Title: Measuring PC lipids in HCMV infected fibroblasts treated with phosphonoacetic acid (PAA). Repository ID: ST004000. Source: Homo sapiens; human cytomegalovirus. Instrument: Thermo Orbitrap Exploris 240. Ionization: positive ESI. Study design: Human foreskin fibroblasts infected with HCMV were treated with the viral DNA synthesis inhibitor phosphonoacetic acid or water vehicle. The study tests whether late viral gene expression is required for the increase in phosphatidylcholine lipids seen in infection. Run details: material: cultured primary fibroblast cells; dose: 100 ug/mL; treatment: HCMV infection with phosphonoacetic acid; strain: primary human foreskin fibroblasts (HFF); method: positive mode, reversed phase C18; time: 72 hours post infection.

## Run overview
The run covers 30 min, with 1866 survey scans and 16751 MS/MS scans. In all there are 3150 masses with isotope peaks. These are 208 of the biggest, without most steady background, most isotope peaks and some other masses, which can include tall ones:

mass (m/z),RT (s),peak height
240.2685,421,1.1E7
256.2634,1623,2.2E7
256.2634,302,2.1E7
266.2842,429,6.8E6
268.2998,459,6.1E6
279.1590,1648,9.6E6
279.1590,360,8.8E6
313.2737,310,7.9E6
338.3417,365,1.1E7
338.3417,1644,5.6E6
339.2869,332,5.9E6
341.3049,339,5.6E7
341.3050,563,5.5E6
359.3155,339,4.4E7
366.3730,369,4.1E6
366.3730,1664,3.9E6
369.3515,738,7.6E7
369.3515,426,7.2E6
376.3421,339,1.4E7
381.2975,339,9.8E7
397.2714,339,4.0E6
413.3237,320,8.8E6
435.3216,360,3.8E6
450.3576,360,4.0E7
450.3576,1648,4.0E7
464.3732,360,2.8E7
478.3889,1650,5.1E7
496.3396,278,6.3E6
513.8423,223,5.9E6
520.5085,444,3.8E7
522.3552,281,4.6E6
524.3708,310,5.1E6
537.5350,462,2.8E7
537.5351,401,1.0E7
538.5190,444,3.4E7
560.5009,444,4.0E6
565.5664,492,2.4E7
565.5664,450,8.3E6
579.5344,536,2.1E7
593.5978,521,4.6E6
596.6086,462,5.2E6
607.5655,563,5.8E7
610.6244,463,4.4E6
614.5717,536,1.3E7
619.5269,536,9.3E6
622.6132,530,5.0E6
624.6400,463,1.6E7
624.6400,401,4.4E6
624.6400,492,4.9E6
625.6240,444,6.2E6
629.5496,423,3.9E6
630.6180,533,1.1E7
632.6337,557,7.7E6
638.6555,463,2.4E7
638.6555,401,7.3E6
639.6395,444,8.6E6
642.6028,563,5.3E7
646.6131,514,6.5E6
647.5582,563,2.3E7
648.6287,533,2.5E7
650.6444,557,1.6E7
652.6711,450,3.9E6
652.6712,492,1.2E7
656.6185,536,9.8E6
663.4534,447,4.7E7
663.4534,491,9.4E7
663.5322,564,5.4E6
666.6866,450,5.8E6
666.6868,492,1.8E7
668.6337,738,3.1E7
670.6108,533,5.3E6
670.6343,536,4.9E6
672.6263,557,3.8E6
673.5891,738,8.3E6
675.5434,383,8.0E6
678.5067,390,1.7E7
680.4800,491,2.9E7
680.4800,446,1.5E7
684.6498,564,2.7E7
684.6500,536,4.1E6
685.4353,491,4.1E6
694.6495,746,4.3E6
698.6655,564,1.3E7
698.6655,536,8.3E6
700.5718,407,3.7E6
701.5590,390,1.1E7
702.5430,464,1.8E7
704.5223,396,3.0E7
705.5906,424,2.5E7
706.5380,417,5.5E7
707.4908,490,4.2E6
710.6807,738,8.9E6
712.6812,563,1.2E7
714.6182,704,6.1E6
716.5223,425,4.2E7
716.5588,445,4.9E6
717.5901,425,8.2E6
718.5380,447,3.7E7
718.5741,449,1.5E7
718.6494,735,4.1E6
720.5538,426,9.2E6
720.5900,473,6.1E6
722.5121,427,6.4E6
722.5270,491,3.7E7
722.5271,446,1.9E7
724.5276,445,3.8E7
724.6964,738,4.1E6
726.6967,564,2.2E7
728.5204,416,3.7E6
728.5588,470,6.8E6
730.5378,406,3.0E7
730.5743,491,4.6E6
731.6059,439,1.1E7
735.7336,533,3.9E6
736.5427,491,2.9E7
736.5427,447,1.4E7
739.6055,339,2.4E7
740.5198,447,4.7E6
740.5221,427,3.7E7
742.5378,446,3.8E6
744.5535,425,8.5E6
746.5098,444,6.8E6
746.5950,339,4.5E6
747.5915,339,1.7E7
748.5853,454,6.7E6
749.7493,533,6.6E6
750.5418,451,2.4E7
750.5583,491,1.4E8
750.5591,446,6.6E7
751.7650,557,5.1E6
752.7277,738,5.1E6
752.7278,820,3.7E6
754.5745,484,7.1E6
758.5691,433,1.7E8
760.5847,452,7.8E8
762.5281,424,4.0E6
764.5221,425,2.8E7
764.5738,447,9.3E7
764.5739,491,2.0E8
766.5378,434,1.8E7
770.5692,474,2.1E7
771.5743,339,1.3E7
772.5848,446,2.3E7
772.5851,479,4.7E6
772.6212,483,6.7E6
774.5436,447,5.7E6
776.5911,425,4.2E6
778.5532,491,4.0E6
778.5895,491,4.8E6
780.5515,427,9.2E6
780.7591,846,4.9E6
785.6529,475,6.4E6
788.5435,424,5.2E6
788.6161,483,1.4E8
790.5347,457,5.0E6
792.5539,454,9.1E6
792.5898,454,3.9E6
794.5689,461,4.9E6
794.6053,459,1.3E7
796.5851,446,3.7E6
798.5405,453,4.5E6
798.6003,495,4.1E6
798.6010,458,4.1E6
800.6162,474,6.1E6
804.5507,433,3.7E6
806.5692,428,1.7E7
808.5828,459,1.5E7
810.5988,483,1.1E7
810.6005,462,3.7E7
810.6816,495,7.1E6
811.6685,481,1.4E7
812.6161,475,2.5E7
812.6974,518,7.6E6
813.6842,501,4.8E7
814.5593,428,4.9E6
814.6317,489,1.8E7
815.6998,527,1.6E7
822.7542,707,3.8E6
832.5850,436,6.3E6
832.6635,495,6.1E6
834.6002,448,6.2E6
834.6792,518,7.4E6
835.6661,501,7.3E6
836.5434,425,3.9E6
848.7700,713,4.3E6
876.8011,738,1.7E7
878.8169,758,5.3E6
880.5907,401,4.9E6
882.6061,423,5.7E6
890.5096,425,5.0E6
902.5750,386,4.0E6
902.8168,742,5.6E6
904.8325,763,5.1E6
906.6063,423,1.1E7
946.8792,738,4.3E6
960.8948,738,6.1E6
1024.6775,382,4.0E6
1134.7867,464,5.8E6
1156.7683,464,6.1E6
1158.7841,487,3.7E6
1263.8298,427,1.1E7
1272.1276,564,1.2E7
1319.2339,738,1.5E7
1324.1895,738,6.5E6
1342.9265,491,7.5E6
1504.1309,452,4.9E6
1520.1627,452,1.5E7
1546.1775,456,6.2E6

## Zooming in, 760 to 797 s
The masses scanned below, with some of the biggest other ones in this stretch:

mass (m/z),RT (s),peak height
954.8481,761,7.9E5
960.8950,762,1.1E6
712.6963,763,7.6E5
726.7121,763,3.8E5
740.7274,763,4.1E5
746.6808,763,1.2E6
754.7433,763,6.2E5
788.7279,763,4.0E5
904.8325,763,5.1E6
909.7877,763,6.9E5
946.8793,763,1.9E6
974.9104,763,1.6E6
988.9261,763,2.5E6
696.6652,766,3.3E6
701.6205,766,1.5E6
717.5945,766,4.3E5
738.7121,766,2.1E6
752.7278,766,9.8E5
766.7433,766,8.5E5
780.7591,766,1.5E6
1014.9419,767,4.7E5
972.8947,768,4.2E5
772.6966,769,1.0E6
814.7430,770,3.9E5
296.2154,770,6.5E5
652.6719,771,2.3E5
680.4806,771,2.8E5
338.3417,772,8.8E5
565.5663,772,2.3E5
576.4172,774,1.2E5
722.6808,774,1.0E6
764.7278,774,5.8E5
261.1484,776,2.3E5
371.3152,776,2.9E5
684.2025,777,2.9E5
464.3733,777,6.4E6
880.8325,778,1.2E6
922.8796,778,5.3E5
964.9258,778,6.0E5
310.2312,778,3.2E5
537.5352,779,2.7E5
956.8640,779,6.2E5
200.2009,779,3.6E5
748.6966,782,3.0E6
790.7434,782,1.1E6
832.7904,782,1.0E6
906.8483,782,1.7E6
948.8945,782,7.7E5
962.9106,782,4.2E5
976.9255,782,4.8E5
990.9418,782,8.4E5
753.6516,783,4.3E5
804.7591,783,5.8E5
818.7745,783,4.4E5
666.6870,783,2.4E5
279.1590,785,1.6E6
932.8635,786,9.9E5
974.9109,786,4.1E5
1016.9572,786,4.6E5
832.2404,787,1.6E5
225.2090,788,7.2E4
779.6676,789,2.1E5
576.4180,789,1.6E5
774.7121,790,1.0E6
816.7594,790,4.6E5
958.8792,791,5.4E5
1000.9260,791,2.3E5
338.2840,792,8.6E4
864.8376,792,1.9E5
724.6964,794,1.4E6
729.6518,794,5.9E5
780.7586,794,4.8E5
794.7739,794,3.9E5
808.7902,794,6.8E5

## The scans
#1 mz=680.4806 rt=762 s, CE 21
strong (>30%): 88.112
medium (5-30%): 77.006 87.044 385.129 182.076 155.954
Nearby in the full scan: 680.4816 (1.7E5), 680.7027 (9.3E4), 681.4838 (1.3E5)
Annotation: Ion formula C42H67NO4P+; adduct and structure open. This ion alone may not settle the call.

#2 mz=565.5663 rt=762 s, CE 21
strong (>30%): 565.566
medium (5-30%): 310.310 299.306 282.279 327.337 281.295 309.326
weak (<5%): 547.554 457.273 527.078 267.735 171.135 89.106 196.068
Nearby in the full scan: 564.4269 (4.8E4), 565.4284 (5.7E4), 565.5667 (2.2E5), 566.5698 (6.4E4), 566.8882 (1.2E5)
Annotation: [M+H]+ of C36H72N2O2; probably N-[2-(hexadecanoylamino)ethyl]octadecanamide, CCCCCCCCCCCCCCCCCC(=O)NCCNC(=O)CCCCCCCCCCCCCCC or a near isomer. (p = 0.72).
Annotated peaks: 281.295 = C18H37N2+; 282.279 = C18H36NO+; 299.306 = C18H39N2O+; 309.326 = C20H41N2+; 310.310 = C20H40NO+; 327.337 = C20H43N2O+; 565.566 = C36H73N2O2+ precursor

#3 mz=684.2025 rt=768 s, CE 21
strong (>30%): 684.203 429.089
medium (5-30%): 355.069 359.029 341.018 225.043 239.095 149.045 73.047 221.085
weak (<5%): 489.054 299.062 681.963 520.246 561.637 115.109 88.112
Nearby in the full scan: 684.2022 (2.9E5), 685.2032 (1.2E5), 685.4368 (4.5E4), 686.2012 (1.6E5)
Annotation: Likely siloxane background ion. (p = 0.95)

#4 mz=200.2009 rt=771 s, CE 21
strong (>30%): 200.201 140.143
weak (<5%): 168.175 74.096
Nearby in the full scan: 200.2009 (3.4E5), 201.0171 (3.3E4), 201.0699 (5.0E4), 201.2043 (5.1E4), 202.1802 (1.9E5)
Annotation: C12H26NO+; most likely C12H25NO as [M+H]+. No structure assigned. (p = 0.76).
Annotated peaks: 140.143 = C9H18N+ loss of C3H8O; 200.201 = C12H26NO+ precursor

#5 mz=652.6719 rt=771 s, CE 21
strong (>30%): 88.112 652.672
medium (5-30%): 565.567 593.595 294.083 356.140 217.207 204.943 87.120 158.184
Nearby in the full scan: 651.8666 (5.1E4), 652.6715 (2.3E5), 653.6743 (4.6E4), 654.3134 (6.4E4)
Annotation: Tentative formulas, best first: C41H86N3O2+, score 0.21.

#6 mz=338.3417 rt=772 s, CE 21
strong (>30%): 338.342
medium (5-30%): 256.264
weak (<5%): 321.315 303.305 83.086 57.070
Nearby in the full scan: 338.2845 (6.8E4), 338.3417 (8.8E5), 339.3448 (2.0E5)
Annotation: C22H44NO+; most likely C22H43NO as [M+H]+. No structure assigned. (p = 0.75).
Chance of each structure for C22H43NO [M+H]+: N-cyclohexylhexadecanamide, CCCCCCCCCCCCCCCC(=O)NC1CCCCC1: 0.11; not listed: 0.89
Annotated peaks: 57.070 = C4H9+; 83.086 = C6H11+; 256.264 = C16H34NO+ loss of C6H10; 303.305 = C22H39+ loss of H2O + NH3; 321.315 = C22H41O+ loss of NH3; 338.342 = C22H44NO+ precursor

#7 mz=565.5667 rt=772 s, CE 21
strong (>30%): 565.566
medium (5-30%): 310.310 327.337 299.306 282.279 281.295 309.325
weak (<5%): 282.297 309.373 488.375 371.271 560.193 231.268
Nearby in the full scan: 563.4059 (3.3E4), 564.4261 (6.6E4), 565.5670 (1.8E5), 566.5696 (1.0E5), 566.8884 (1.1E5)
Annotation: [M+H]+ of C36H72N2O2; probably N-[2-(hexadecanoylamino)ethyl]octadecanamide, CCCCCCCCCCCCCCCCCC(=O)NCCNC(=O)CCCCCCCCCCCCCCC or a near isomer. (p = 0.72).
Annotated peaks: 281.295 = C18H37N2+; 282.279 = C18H36NO+; 299.306 = C18H39N2O+; 310.310 = C20H40NO+; 327.337 = C20H43N2O+; 565.566 = C36H73N2O2+ precursor

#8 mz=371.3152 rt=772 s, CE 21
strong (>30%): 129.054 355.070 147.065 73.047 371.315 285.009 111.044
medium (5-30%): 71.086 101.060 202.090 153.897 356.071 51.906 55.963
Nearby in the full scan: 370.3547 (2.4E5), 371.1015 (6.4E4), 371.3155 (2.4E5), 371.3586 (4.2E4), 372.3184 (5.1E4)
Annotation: [M+H]+ of C22H42O4, probably Di(2-ethylhexyl) adipate, CCCCC(CC)COC(=O)CCCCC(=O)OCC(CC)CCCC. (p = 0.84). Likely class: Fatty Acyls. This scan alone may not settle the call.
Chance of each structure for C22H42O4 [M+H]+: Di(2-ethylhexyl) adipate, CCCCC(CC)COC(=O)CCCCC(=O)OCC(CC)CCCC: 0.84; Dioctyl adipate, CCCCCCCCOC(=O)CCCCC(=O)OCCCCCCCC: 0.03; not listed: 0.13
Annotated peaks: 71.086 = C5H11+; 101.060 = C5H9O2+; 111.044 = C6H7O2+; 129.054 = C6H9O3+; 147.065 = C6H11O4+; 371.315 = C22H43O4+ precursor

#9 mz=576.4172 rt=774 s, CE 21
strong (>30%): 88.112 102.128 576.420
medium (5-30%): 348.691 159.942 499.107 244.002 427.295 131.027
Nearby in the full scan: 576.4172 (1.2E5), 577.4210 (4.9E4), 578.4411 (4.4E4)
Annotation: No annotation.

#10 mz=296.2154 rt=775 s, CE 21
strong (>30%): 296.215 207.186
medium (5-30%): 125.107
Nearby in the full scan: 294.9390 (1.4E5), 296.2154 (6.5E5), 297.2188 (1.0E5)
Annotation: Ion formula probably C16H30N3S+. (p = 0.52).
Annotated peaks: 125.107 = C7H13N2+ loss of C9H17NS; 207.186 = C13H23N2+ loss of C3H7NS; 296.215 = C16H30N3S+ precursor

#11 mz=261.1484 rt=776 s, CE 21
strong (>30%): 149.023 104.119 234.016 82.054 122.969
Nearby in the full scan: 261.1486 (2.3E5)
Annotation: Ion formula probably C16H21O3+.

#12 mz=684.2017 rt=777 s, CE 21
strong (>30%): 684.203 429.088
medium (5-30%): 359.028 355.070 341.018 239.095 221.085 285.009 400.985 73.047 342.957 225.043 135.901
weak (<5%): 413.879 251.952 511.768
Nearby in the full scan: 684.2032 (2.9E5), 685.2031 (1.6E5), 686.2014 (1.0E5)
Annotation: Likely siloxane background ion. (p = 0.95)

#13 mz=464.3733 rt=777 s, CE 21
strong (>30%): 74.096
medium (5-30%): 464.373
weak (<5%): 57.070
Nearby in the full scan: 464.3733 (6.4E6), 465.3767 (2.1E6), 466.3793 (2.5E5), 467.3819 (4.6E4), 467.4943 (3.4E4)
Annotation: Ion formula probably C28H50NO4+. (p = 0.78).
Annotated peaks: 74.096 = C4H12N+; 464.373 = C28H50NO4+ precursor

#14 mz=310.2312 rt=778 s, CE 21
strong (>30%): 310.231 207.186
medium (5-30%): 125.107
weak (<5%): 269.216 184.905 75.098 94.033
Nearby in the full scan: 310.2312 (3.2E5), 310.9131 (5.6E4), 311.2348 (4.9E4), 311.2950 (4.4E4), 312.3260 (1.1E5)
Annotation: Ion formula probably C17H32N3S+. (p = 0.54).
Annotated peaks: 125.107 = C7H13N2+ loss of C10H19NS; 207.186 = C13H23N2+ loss of C4H9NS; 310.231 = C17H32N3S+ precursor

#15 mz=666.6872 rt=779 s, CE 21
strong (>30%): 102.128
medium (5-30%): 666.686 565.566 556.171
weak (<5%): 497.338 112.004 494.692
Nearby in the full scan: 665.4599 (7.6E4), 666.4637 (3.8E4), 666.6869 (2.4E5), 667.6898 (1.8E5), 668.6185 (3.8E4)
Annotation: Tentative formulas, best first: C42H88N3O2+, score 0.23.

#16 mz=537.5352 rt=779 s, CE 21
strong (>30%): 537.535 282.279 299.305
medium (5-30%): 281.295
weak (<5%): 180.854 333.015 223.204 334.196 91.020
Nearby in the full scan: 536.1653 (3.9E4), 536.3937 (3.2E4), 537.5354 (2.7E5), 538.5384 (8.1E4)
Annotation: [M+H]+ of C34H68N2O2; probably N-[2-(hexadecanoylamino)ethyl]hexadecanamide, CCCCCCCCCCCCCCCC(=O)NCCNC(=O)CCCCCCCCCCCCCCC or a near isomer. (p = 0.72). Likely class: Fatty Acyls.
Annotated peaks: 281.295 = C18H37N2+; 282.279 = C18H36NO+; 299.305 = C18H39N2O+; 537.535 = C34H69N2O2+ precursor

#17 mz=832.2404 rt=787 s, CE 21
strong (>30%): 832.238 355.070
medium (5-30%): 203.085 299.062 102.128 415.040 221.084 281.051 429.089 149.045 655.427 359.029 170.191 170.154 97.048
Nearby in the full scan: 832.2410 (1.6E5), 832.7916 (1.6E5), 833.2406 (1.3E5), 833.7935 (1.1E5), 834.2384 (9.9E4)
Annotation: Unassigned.

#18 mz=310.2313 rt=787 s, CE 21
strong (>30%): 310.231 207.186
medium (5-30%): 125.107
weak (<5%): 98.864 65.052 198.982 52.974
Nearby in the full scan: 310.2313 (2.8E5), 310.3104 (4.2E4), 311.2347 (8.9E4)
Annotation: Ion formula C17H32N3S+; adduct and structure open. This scan alone may not settle the call. (p = 0.92).
Annotated peaks: 125.107 = C7H13N2+ loss of C10H19NS; 207.186 = C13H23N2+ loss of C4H9NS; 310.231 = C17H32N3S+ precursor

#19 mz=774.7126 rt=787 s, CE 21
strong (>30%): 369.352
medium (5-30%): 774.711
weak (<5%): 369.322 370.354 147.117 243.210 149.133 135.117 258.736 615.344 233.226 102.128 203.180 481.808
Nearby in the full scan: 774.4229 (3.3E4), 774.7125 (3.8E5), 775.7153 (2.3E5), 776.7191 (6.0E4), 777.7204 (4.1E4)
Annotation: A weak lead: CE 26:4, C53H88O2, [M+NH4]+. (p = 0.63).
Annotated peaks: 147.117 = C11H15+; 369.352 = C27H45+; 774.711 = C53H92NO2+ precursor

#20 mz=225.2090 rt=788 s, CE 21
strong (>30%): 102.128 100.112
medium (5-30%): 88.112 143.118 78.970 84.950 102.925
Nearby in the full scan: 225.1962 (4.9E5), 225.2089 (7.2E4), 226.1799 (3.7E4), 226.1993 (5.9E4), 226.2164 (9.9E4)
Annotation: Unknown. The spectrum may be mixed.

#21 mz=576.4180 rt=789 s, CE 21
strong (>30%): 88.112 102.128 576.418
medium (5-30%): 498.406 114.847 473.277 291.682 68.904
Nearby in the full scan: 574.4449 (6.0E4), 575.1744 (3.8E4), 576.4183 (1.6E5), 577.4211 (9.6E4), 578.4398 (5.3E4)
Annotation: Tentative formulas, best first: C34H59NO4P+, score 0.12.

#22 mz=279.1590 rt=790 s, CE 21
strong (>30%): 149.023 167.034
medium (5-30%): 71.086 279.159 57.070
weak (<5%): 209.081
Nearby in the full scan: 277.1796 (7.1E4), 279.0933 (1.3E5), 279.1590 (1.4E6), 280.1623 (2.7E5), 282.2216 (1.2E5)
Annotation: [M+H]+ of C16H22O4; best candidate, uncertain: MEHP, CCCCC(CC)COC(=O)c1ccccc1C(=O)O. (p = 0.67). Likely class: Benzene and substituted derivatives.
Chance of each structure for C16H22O4 [M+H]+: MEHP, CCCCC(CC)COC(=O)c1ccccc1C(=O)O: 0.67; Octyl hydrogen phthalate, CCCCCCCCOC(=O)c1ccccc1C(=O)O: 0.04; not listed: 0.29
Annotated peaks: 57.070 = C4H9+; 71.086 = C5H11+; 149.023 = C8H5O3+ loss of C8H18O; 167.034 = C8H7O4+ loss of C8H16; 279.159 = C16H23O4+ precursor

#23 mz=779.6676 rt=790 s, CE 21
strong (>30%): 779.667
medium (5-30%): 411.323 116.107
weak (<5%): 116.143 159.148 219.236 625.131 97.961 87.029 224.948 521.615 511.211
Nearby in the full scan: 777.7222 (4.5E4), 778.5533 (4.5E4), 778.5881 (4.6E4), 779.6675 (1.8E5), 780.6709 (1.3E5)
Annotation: Elutes with scan 19, and together they fit one molecule, C53H88O2, as [M+NH4]+ there and [M+Na]+ here. The ion is then C53H88NaO2+.

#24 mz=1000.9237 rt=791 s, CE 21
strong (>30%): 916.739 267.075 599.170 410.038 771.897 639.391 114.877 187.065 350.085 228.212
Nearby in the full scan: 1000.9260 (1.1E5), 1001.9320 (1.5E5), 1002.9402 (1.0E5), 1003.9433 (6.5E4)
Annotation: Ion formula probably C64H122NO6+. This scan alone may not settle the call. Some main peaks are unassigned, so the spectrum may be mixed.

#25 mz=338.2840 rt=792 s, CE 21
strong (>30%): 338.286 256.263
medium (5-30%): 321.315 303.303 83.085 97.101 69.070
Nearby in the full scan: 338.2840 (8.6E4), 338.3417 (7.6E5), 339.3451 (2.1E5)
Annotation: Unknown. The spectrum may be mixed.

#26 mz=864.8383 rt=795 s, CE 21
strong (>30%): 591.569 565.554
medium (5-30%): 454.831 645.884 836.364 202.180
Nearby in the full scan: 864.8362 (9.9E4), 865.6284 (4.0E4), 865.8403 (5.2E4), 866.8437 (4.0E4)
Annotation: Ion formula probably C55H110NO5+. (p = 0.90).
Annotated peaks: 202.180 = C11H24NO2+; 565.554 = C37H73O3+; 591.569 = C39H75O3+

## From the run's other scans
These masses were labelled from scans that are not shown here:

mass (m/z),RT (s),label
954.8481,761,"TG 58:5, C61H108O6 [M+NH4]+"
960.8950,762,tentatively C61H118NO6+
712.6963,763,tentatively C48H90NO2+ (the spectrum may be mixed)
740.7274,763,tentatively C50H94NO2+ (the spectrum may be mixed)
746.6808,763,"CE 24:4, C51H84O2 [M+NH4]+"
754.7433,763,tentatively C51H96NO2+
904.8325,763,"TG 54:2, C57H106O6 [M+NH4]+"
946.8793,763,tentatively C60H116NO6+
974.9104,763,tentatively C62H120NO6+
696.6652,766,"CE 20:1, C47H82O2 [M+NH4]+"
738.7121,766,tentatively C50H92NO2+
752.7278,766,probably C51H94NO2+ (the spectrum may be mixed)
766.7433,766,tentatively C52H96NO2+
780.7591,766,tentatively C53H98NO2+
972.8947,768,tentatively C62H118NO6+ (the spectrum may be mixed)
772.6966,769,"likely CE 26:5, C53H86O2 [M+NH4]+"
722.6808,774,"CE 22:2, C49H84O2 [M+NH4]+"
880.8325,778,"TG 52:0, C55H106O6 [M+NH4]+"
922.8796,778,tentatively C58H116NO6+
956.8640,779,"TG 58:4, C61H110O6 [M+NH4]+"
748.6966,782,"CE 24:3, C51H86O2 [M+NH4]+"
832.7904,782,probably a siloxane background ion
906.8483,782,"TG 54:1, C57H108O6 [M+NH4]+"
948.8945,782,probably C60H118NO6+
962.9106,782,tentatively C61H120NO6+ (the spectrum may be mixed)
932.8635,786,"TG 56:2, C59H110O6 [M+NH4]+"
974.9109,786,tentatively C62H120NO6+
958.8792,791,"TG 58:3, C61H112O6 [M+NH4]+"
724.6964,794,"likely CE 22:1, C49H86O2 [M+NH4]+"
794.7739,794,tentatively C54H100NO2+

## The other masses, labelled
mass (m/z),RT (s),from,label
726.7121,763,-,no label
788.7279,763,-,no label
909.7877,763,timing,probably [M+Na]+ of the molecule that gives 904.8325 (TG 54:2)
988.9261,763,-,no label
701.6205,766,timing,probably [M+Na]+ of the molecule that gives 696.6652 (CE 20:1)
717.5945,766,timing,probably [M+K]+ of the molecule that gives 696.6652 (CE 20:1)
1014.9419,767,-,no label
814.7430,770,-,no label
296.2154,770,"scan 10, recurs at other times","tentatively C16H30N3S+ (perhaps background, or a peak's tail)"
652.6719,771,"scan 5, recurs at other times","no label (perhaps background, or a peak's tail)"
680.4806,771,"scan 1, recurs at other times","probably C42H67NO4P+ (perhaps background, or a peak's tail)"
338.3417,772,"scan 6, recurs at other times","probably C22H43NO [M+H]+ (perhaps background, or a peak's tail)"
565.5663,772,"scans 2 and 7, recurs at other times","likely N-[2-(hexadecanoylamino)ethyl]octadecanamide or an isomer, C36H72N2O2 [M+H]+, usually a lab contaminant (perhaps background, or a peak's tail)"
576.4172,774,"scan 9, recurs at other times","no label (perhaps background, or a peak's tail)"
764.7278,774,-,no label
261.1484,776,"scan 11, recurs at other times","tentatively C16H21O3+ (perhaps background, or a peak's tail)"
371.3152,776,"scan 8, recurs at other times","likely Di(2-ethylhexyl) adipate, C22H42O4 [M+H]+, usually a lab contaminant (perhaps background, or a peak's tail)"
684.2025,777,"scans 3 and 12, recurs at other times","probably a siloxane background ion (perhaps background, or a peak's tail)"
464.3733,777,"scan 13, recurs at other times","tentatively C28H50NO4+ (perhaps background, or a peak's tail)"
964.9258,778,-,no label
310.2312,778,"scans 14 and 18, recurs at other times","tentatively C17H32N3S+ (perhaps background, or a peak's tail)"
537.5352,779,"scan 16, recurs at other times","likely N-[2-(hexadecanoylamino)ethyl]hexadecanamide or an isomer, C34H68N2O2 [M+H]+, usually a lab contaminant (perhaps background, or a peak's tail)"
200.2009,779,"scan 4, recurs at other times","probably C12H25NO [M+H]+ (perhaps background, or a peak's tail)"
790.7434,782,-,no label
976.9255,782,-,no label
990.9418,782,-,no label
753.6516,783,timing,probably [M+Na]+ of the molecule that gives 748.6966 (CE 24:3)
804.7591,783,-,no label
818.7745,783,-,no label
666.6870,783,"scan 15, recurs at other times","no label (perhaps background, or a peak's tail)"
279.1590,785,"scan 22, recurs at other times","tentatively MEHP, C16H22O4 [M+H]+, usually a lab contaminant (perhaps background, or a peak's tail)"
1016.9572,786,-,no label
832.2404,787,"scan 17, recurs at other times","no label (perhaps background, or a peak's tail)"
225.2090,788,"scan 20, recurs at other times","no label (perhaps background, or a peak's tail)"
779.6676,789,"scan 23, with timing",probably [M+Na]+ of the molecule that gives 774.7121 (tentatively CE 26:4)
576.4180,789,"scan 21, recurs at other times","no label (perhaps background, or a peak's tail)"
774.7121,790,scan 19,"tentatively CE 26:4, C53H88O2 [M+NH4]+"
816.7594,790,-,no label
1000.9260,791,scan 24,tentatively C64H122NO6+ (the spectrum may be mixed)
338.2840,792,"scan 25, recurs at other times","no label (perhaps background, or a peak's tail)"
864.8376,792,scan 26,tentatively C55H110NO5+
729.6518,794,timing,probably [M+Na]+ of the molecule that gives 724.6964 (likely CE 22:1)
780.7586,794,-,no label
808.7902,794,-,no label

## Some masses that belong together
- At 763 s, 2 masses probably come from one molecule, TG 54:2 (C57H106O6): 904.8325 [M+NH4]+ and 909.7877 [M+Na]+.
- At 766 s, 3 masses probably come from one molecule, CE 20:1 (C47H82O2): 696.6652 [M+NH4]+, 701.6205 [M+Na]+ and 717.5945 [M+K]+.
- At 782 s, 2 masses probably come from one molecule, CE 24:3 (C51H86O2): 748.6966 [M+NH4]+ and 753.6516 [M+Na]+.
- At 790 s, 2 masses probably come from one molecule, tentatively CE 26:4 (C53H88O2): 774.7121 [M+NH4]+ and 779.6676 [M+Na]+.
- At 794 s, 2 masses probably come from one molecule, likely CE 22:1 (C49H86O2): 724.6964 [M+NH4]+ and 729.6518 [M+Na]+.